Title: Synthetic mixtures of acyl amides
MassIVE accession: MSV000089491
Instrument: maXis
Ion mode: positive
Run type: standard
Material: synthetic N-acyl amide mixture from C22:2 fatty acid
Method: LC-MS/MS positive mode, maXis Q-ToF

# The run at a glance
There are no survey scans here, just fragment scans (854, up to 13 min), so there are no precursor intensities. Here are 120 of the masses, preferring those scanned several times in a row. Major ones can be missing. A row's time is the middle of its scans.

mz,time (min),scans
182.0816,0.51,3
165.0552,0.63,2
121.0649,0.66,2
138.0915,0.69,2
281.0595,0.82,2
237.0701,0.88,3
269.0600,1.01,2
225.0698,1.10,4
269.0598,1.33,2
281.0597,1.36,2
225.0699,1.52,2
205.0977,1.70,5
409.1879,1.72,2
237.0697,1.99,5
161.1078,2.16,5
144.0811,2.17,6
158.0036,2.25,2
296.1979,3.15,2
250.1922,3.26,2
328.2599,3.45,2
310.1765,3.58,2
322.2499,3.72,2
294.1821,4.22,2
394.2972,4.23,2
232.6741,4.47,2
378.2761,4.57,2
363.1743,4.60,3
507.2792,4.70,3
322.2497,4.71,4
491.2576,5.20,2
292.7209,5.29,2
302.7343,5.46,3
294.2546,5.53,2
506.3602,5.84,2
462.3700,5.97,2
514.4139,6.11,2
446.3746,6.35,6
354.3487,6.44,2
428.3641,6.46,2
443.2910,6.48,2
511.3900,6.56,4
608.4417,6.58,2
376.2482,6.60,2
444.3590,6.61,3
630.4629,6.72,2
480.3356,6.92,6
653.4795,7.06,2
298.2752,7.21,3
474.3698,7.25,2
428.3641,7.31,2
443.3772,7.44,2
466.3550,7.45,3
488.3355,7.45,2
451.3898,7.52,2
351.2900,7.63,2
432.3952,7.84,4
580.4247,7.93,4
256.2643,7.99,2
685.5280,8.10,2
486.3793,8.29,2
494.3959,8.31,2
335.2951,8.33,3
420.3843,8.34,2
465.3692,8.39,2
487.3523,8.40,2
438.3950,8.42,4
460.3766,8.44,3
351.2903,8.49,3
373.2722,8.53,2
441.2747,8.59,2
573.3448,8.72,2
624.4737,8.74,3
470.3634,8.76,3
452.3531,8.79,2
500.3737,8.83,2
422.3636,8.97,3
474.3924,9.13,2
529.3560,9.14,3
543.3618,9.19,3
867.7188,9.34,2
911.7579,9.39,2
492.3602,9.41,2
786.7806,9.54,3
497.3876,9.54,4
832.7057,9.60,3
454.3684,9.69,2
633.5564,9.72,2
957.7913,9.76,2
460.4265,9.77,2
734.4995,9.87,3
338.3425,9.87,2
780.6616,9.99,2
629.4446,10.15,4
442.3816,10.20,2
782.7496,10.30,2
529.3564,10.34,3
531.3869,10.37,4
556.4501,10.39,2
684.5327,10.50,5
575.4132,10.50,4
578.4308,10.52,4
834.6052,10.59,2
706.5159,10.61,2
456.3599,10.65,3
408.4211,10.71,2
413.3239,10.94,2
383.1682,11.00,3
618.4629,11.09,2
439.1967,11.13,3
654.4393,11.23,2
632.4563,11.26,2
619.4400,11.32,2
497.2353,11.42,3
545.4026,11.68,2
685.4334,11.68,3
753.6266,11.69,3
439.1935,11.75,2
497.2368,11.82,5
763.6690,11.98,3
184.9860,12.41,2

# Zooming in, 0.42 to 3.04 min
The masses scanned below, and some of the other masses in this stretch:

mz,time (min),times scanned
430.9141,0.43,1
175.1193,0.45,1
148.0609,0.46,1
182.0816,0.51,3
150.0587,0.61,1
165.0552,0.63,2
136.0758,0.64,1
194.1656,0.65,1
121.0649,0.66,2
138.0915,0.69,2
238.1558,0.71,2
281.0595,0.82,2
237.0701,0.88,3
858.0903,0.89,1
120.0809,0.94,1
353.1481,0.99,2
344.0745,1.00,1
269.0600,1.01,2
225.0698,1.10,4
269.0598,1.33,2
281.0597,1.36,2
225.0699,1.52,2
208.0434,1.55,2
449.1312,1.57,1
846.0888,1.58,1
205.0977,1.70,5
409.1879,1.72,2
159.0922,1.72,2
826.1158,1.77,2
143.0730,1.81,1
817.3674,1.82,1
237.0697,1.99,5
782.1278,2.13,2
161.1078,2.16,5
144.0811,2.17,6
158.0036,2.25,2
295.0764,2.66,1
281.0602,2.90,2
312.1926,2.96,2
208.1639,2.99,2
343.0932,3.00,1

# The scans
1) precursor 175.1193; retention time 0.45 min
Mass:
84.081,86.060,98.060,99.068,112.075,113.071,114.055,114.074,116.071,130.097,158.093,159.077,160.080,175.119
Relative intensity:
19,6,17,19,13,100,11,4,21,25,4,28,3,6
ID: Likely Arginine, NC(N)=NCCCC(N)C(=O)O (C6H14N4O2, [M+H]+). Class: Carboxylic acids and derivatives.
Chance of each structure for C6H14N4O2 [M+H]+: Arginine, NC(N)=NCCCC(N)C(=O)O 0.72; 2-amino-5-(carbamoylamino)pentanamide, NC(=O)NCCCC(N)C(N)=O 0.05; other 0.23
Fragment ions: 84.081 C5H10N+; 86.060 C4H8NO+; 98.060 C5H8NO+; 113.071 C5H9N2O+; 114.055 C5H8NO2+; 116.071 C5H10NO2+; 130.097 C5H12N3O+; 158.093 C6H12N3O2+; 175.119 C6H15N4O2+ precursor

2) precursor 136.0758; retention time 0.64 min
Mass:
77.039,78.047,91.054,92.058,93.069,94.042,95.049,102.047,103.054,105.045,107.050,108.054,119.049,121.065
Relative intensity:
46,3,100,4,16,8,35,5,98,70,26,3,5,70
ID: Ion formula C8H10NO+; adduct and structure open. Possibly formed in the source.

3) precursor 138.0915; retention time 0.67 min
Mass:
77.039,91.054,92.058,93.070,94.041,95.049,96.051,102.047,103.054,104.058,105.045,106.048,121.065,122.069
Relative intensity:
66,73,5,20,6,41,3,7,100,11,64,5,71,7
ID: Formula C8H11NO, ion [M+H]+. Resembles Tyramine (NCCc1ccc(O)cc1) but not peak for peak; possibly an isomer. The isomer m-Tyramine (NCCc1cccc(O)c1) fits about as well. Belongs to Benzenoids / Benzene and substituted derivatives.
Fragment ions: 77.039 C6H5+; 91.054 C7H7+; 93.070 C7H9+; 95.049 C6H7O+; 103.054 C8H7+; 121.065 C8H9O+

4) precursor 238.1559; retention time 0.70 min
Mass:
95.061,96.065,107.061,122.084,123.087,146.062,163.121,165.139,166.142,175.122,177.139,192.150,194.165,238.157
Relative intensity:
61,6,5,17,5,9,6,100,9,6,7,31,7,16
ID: Likely formula C12H19N3O2 ([M+H]+, ion C12H20N3O2+). Class: Carboxylic acids and derivatives.
Chance of each structure for C12H19N3O2 [M+H]+: CCCCCC1NC(C(=O)O)Cc2[nH]cnc21 (in silico) 0.17; other 0.83
Fragment ions: 95.061 C5H7N2+; 107.061 C6H7N2+; 122.084 C7H10N2+•; 165.139 C10H17N2+; 177.139 C11H17N2+; 192.150 C11H18N3+; 194.165 C11H20N3+; 238.157 C12H20N3O2+ precursor

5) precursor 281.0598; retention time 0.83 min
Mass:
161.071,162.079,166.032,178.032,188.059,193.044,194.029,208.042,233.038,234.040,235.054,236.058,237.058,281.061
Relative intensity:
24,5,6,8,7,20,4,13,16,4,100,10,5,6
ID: Likely formula C12H12N2O4S ([M+H]+, ion C12H13N2O4S+).
Fragment ions: 161.071 C9H9N2O+; 166.032 C8H8NOS+; 178.032 C9H8NOS+; 193.044 C9H9N2OS+; 233.038 C11H9N2O2S+; 235.054 C11H11N2O2S+; 281.061 C12H13N2O4S+ precursor

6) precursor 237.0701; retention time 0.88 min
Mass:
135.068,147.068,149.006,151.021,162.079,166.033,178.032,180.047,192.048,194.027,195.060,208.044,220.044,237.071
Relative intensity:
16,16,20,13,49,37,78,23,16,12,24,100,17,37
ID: Ion formula C11H13N2O2S+; adduct and structure open.
Fragment ions: 135.068 C8H9NO+•; 147.068 C9H9NO+•; 149.006 C8H5OS+; 151.021 C8H7OS+; 162.079 C9H10N2O+•; 166.033 C8H8NOS+; 178.032 C9H8NOS+; 180.047 C9H10NOS+; 192.048 C10H10NOS+; 194.027 C9H8NO2S+; 195.060 C9H11N2OS+; 208.044 C10H10NO2S+; 220.044 C11H10NO2S+; 237.071 C11H13N2O2S+ precursor

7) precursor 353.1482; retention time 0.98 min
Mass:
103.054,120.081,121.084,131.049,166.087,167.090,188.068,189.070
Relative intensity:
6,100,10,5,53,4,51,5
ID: Likely Phenylalanine, NC(Cc1ccccc1)C(=O)O (C9H11NO2, [2M+Na]+). Another ion of the same compound would help confirm this.
Fragment ions: 103.054 C8H7+; 120.081 C8H10N+ phenylalanine immonium; 131.049 C9H7O+; 166.087 C9H12NO2+; 188.068 C9H11NNaO2+

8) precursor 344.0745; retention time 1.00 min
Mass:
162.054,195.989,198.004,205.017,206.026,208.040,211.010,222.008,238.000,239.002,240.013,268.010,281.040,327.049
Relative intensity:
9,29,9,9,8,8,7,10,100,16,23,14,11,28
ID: Best ion formula, uncertain: C13H18N3O4S2+.
Fragment ions: 162.054 C9H8NO2+; 195.989 C8H6NOS2+; 198.004 C8H8NOS2+; 211.010 C6H11O4S2+; 238.000 C10H8NO2S2+; 268.010 C11H10NO3S2+; 327.049 C13H15N2O4S2+

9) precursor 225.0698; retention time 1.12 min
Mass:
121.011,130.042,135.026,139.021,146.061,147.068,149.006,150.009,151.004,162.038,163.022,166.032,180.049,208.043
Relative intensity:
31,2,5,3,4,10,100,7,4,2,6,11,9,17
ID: Best ion formula, uncertain: C10H13N2O2S+. Another ion of the same compound would help confirm this.
Fragment ions: 121.011 C7H5S+; 135.026 C8H7S+; 149.006 C8H5OS+; 163.022 C9H7OS+; 166.032 C8H8NOS+; 180.049 C9H10NOS+; 208.043 C10H10NO2S+

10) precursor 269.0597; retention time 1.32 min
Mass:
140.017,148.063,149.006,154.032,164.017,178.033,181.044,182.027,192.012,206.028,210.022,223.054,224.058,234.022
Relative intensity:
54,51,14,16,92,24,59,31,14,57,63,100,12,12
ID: Likely formula C11H12N2O4S ([M+H]+, ion C11H13N2O4S+). Class: Benzothiazines.
Chance of each structure for C11H12N2O4S [M+H]+: NC(Cc1cc(O)c2c(c1)SCC(=O)N2)C(=O)O 0.47; NC(Cc1ccc(O)c2c1SCC(=O)N2)C(=O)O 0.21; other 0.32
Fragment ions: 140.017 C6H6NOS+; 148.063 C8H8N2O+•; 149.006 C8H5OS+; 154.032 C7H8NOS+; 164.017 C8H6NOS+; 178.033 C9H8NOS+; 181.044 C8H9N2OS+; 182.027 C8H8NO2S+; 192.012 C9H6NO2S+; 206.028 C10H8NO2S+; 210.022 C9H8NO3S+; 223.054 C10H11N2O2S+; 234.022 C11H8NO3S+

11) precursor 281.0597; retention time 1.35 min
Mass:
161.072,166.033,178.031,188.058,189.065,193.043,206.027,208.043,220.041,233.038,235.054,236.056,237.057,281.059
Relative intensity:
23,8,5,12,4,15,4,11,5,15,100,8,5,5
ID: Likely formula C12H12N2O4S ([M+H]+, ion C12H13N2O4S+).
Fragment ions: 161.072 C9H9N2O+; 166.033 C8H8NOS+; 188.058 C10H8N2O2+•; 193.043 C9H9N2OS+; 208.043 C10H10NO2S+; 233.038 C11H9N2O2S+; 235.054 C11H11N2O2S+; 281.059 C12H13N2O4S+ precursor

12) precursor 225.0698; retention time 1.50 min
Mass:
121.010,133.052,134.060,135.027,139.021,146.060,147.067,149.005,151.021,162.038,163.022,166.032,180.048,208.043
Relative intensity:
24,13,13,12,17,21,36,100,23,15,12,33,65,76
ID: Likely formula C10H12N2O2S ([M+H]+, ion C10H13N2O2S+).
Chance of each structure for C10H12N2O2S [M+H]+: NCCc1cc(O)c2c(c1)SCC(=O)N2 (in silico) 0.06; NCCc1cc(O)c2c(c1)SC(=O)CN2 (in silico) 0.04; NCCc1ccc(O)c2c1SC(C=O)N2 0.03; NCCc1ccc(O)c2c1SCC(=O)N2 (in silico) 0.03; other 0.84
Fragment ions: 121.010 C7H5S+; 133.052 C8H7NO+•; 134.060 C8H8NO+; 135.027 C8H7S+; 139.021 C7H7OS+; 146.060 C9H8NO+; 147.067 C9H9NO+•; 149.005 C8H5OS+; 151.021 C8H7OS+; 162.038 C9H8NS+; 163.022 C9H7OS+; 166.032 C8H8NOS+; 180.048 C9H10NOS+; 208.043 C10H10NO2S+

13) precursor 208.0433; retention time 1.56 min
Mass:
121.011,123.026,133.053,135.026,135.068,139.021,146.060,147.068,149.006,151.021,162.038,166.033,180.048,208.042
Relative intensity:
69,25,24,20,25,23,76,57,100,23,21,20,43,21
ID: Elutes with scan 12, and the two masses fit one molecule, C10H12N2O2S, as [M+H]+ there and [M+H-NH3]+ here. That would make the ion C10H10NO2S+.
Fragment ions: 121.011 C7H5S+; 123.026 C7H7S+; 133.053 C8H7NO+•; 135.026 C8H7S+; 135.068 C8H9NO+•; 139.021 C7H7OS+; 146.060 C9H8NO+; 147.068 C9H9NO+•; 149.006 C8H5OS+; 151.021 C8H7OS+; 162.038 C9H8NS+; 180.048 C9H10NOS+; 208.042 C10H10NO2S+ precursor

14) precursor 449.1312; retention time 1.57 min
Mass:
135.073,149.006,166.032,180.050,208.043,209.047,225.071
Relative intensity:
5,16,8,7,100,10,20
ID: Elutes with scan 12, and the two masses fit one molecule, C10H12N2O2S, as [M+H]+ there and [2M+H]+ here. Going by this scan only: [M+H]+ of C22H25ClN2O4S; best candidate, uncertain: CC(=O)N1CCc2cc(S(=O)(=O)C(C)CC(=O)NCCc3ccc(Cl)cc3)ccc21.
Chance of each structure for C22H25ClN2O4S [M+H]+: CC(=O)N1CCc2cc(S(=O)(=O)C(C)CC(=O)NCCc3ccc(Cl)cc3)ccc21 0.61; other 0.39
Fragment ions: 149.006 C8H5OS+; 166.032 C8H8NOS+; 208.043 C10H10NO2S+; 225.071 C9H18ClO2S+

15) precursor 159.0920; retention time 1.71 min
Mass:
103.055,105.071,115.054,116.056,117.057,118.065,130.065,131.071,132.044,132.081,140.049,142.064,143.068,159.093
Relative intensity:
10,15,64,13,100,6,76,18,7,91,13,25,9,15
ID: Likely formula C10H10N2 ([M+H]+, ion C10H11N2+). Class: Indoles and derivatives.
Chance of each structure for C10H10N2 [M+H]+: 1,2,3,4-tetrahydropyrrolo[2,3-b]indole, c1ccc2c3c([nH]c2c1)NCC3 0.39; 3-(aziridin-2-yl)-1H-indole, c1ccc2c(C3CN3)c[nH]c2c1 0.10; 2-(1H-indol-3-yl)ethanimine, N=CCc1c[nH]c2ccccc12 0.06; other 0.45
Fragment ions: 105.071 C8H9+; 115.054 C9H7+; 117.057 C8H7N+•; 118.065 C8H8N+; 130.065 C9H8N+; 132.081 C9H10N+; 142.064 C10H8N+; 159.093 C10H11N2+ precursor

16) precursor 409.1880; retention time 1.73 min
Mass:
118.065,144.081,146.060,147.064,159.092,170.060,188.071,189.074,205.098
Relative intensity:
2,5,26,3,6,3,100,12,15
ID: Ion formula C22H25N4O4+; adduct and structure open. Class: Indoles and derivatives.
Fragment ions: 146.060 C9H8NO+; 159.092 C10H11N2+; 188.071 C11H10NO2+; 205.098 C11H13N2O2+

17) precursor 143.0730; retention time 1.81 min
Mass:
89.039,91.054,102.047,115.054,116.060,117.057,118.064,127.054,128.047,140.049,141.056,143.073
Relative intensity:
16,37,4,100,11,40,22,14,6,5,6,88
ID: Small ions: 127.054 C10H7+, 115.054 C9H7+, 89.039 C7H5+. No formula scored well. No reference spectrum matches.

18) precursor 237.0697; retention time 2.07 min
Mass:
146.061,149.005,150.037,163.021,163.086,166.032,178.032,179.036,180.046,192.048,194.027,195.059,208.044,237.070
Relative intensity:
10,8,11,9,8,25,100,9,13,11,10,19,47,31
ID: Likely formula C11H12N2O2S ([M+H]+, ion C11H13N2O2S+).
Fragment ions: 146.061 C9H8NO+; 149.005 C8H5OS+; 150.037 C8H8NS+; 163.021 C9H7OS+; 163.086 C9H11N2O+; 166.032 C8H8NOS+; 178.032 C9H8NOS+; 192.048 C10H10NOS+; 194.027 C9H8NO2S+; 195.059 C9H11N2OS+; 208.044 C10H10NO2S+; 237.070 C11H13N2O2S+ precursor

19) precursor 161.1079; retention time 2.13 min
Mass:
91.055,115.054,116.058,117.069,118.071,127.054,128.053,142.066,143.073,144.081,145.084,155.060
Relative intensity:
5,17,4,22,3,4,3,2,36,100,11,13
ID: Likely Tryptamine, NCCc1c[nH]c2ccccc12 (C10H12N2, [M+H]+). Class: Indoles and derivatives.
Chance of each structure for C10H12N2 [M+H]+: Tryptamine, NCCc1c[nH]c2ccccc12 0.83; other 0.17
Fragment ions: 91.055 C7H7+; 115.054 C9H7+; 143.073 C10H9N+•

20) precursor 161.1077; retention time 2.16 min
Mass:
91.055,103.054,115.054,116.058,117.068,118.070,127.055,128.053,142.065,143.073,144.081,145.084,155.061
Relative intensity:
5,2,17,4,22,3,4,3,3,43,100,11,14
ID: Likely Tryptamine, NCCc1c[nH]c2ccccc12 (C10H12N2, [M+H]+). Class: Indoles and derivatives.
Chance of each structure for C10H12N2 [M+H]+: Tryptamine, NCCc1c[nH]c2ccccc12 0.83; other 0.17
Fragment ions: 91.055 C7H7+; 115.054 C9H7+; 143.073 C10H9N+•

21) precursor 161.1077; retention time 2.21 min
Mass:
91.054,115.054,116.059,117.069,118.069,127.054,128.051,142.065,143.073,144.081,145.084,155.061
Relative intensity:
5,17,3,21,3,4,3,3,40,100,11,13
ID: Likely Tryptamine, NCCc1c[nH]c2ccccc12 (C10H12N2, [M+H]+). Class: Indoles and derivatives.
Chance of each structure for C10H12N2 [M+H]+: Tryptamine, NCCc1c[nH]c2ccccc12 0.83; other 0.17
Fragment ions: 91.054 C7H7+; 115.054 C9H7+; 143.073 C10H9N+•

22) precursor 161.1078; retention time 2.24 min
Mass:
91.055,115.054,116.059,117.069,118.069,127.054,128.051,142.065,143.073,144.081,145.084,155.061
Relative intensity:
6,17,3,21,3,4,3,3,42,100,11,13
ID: Likely Tryptamine, NCCc1c[nH]c2ccccc12 (C10H12N2, [M+H]+). Class: Indoles and derivatives.
Chance of each structure for C10H12N2 [M+H]+: Tryptamine, NCCc1c[nH]c2ccccc12 0.83; other 0.17
Fragment ions: 91.055 C7H7+; 115.054 C9H7+; 143.073 C10H9N+•

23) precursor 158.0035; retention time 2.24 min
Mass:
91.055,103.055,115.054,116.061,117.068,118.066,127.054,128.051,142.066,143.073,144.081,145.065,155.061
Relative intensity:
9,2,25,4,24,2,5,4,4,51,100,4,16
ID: No formula scored well. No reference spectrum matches.

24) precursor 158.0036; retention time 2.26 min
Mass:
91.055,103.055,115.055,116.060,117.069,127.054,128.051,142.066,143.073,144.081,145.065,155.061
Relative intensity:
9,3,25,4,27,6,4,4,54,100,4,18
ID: No formula scored well. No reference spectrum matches.

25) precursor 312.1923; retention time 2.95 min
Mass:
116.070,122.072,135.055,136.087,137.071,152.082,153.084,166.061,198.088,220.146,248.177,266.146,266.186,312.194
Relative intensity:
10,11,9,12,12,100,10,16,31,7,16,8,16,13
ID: Likely formula C15H25N3O4 ([M+H]+, ion C15H26N3O4+). This scan alone may not settle the call.
Fragment ions: 116.070 C5H10NO2+; 122.072 C6H8N3+; 135.055 C7H7N2O+; 136.087 C7H10N3+; 137.071 C7H9N2O+; 152.082 C7H10N3O+; 166.061 C7H8N3O2+; 198.088 C8H12N3O3+; 248.177 C14H22N3O+; 266.186 C14H24N3O2+; 312.194 C15H26N3O4+ precursor

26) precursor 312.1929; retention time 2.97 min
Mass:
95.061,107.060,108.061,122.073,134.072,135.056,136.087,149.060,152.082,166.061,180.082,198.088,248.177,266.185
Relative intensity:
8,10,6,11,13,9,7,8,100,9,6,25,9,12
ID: Likely formula C15H25N3O4 ([M+H]+, ion C15H26N3O4+). This scan alone may not settle the call.
Fragment ions: 95.061 C5H7N2+; 107.060 C6H7N2+; 122.073 C8H10O+•; 134.072 C7H8N3+; 135.056 C7H7N2O+; 136.087 C7H10N3+; 149.060 C9H9O2+; 152.082 C7H10N3O+; 166.061 C7H8N3O2+; 180.082 C13H10N+; 198.088 C8H12N3O3+; 248.177 C14H22N3O+

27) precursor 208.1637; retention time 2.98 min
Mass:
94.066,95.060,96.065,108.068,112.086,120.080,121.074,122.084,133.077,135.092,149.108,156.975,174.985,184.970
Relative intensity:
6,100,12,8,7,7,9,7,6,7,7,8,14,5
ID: No formula scored well. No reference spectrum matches.

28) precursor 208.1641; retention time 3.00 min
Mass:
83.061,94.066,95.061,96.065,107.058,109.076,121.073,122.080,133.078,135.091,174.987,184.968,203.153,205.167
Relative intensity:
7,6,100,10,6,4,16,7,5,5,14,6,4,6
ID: No formula scored well. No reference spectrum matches.

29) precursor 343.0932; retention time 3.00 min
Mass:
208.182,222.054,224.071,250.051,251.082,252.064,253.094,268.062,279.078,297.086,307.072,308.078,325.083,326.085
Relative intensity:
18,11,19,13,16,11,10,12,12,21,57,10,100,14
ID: Likely formula C17H14N2O6 ([M+H]+, ion C17H15N2O6+).
Fragment ions: 224.071 C14H10NO2+; 250.051 C15H8NO3+; 251.082 C15H11N2O2+; 252.064 C12H12O6+•; 268.062 C15H10NO4+; 279.078 C16H11N2O3+; 297.086 C16H13N2O4+; 307.072 C17H11N2O4+; 325.083 C17H13N2O5+

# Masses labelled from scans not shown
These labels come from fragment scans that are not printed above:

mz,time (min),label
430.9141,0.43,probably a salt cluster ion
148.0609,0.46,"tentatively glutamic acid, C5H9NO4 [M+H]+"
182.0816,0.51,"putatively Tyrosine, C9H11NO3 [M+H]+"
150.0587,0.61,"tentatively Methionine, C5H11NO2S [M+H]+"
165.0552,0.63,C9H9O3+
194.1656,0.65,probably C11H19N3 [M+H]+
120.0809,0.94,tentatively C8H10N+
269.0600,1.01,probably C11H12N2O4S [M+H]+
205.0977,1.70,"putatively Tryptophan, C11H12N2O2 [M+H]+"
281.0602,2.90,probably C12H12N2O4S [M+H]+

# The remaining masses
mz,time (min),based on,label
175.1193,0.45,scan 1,"likely Arginine, C6H14N4O2 [M+H]+"
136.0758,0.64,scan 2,probably C8H10NO+
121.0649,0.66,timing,probably [M+H-NH3]+ of the molecule that gives 138.0915 (tentatively Tyramine or an isomer)
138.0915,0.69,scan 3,"tentatively Tyramine or an isomer, C8H11NO [M+H]+"
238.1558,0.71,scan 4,probably C12H19N3O2 [M+H]+
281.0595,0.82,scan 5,probably C12H12N2O4S [M+H]+
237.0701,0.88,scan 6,C11H13N2O2S+
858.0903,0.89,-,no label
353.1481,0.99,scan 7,"likely Phenylalanine, C9H11NO2 [2M+Na]+"
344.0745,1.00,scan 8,tentatively C13H18N3O4S2+
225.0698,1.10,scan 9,tentatively C10H13N2O2S+
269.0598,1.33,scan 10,probably C11H12N2O4S [M+H]+
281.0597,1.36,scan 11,probably C12H12N2O4S [M+H]+
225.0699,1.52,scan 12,probably C10H12N2O2S [M+H]+
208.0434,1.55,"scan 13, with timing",probably [M+H-NH3]+ of the molecule that gives 225.0699 (C10H12N2O2S)
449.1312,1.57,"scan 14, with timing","tentatively CC(=O)N1CCc2cc(S(=O)(=O)C(C)CC(=O)NCCc3ccc(Cl)cc3)ccc21, C22H25ClN2O4S [M+H]+, though it may just be [2M+H]+ of the molecule that gives 225.0699 (C10H12N2O2S)"
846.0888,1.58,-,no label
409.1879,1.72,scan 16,C22H25N4O4+
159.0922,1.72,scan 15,probably C10H10N2 [M+H]+
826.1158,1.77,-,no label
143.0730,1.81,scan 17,no label
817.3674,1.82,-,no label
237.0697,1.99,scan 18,probably C11H12N2O2S [M+H]+
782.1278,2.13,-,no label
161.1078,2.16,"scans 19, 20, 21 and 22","likely Tryptamine, C10H12N2 [M+H]+"
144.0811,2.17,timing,probably [M+H-NH3]+ of the molecule that gives 161.1078 (likely Tryptamine)
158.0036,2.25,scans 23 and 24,no label
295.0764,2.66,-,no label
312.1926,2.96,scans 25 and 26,probably C15H25N3O4 [M+H]+
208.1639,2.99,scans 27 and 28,no label
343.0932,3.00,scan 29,probably C17H14N2O6 [M+H]+

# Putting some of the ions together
- At 0.69 min, 2 masses probably come from one molecule, tentatively Tyramine or an isomer (C8H11NO): 138.0915 [M+H]+ and 121.0649 [M+H-NH3]+.
- At 1.52 min, 2 masses probably come from one molecule, C10H12N2O2S: 225.0699 [M+H]+ and 208.0434 [M+H-NH3]+.
- At 2.16 min, 2 masses probably come from one molecule, likely Tryptamine (C10H12N2): 161.1078 [M+H]+ and 144.0811 [M+H-NH3]+.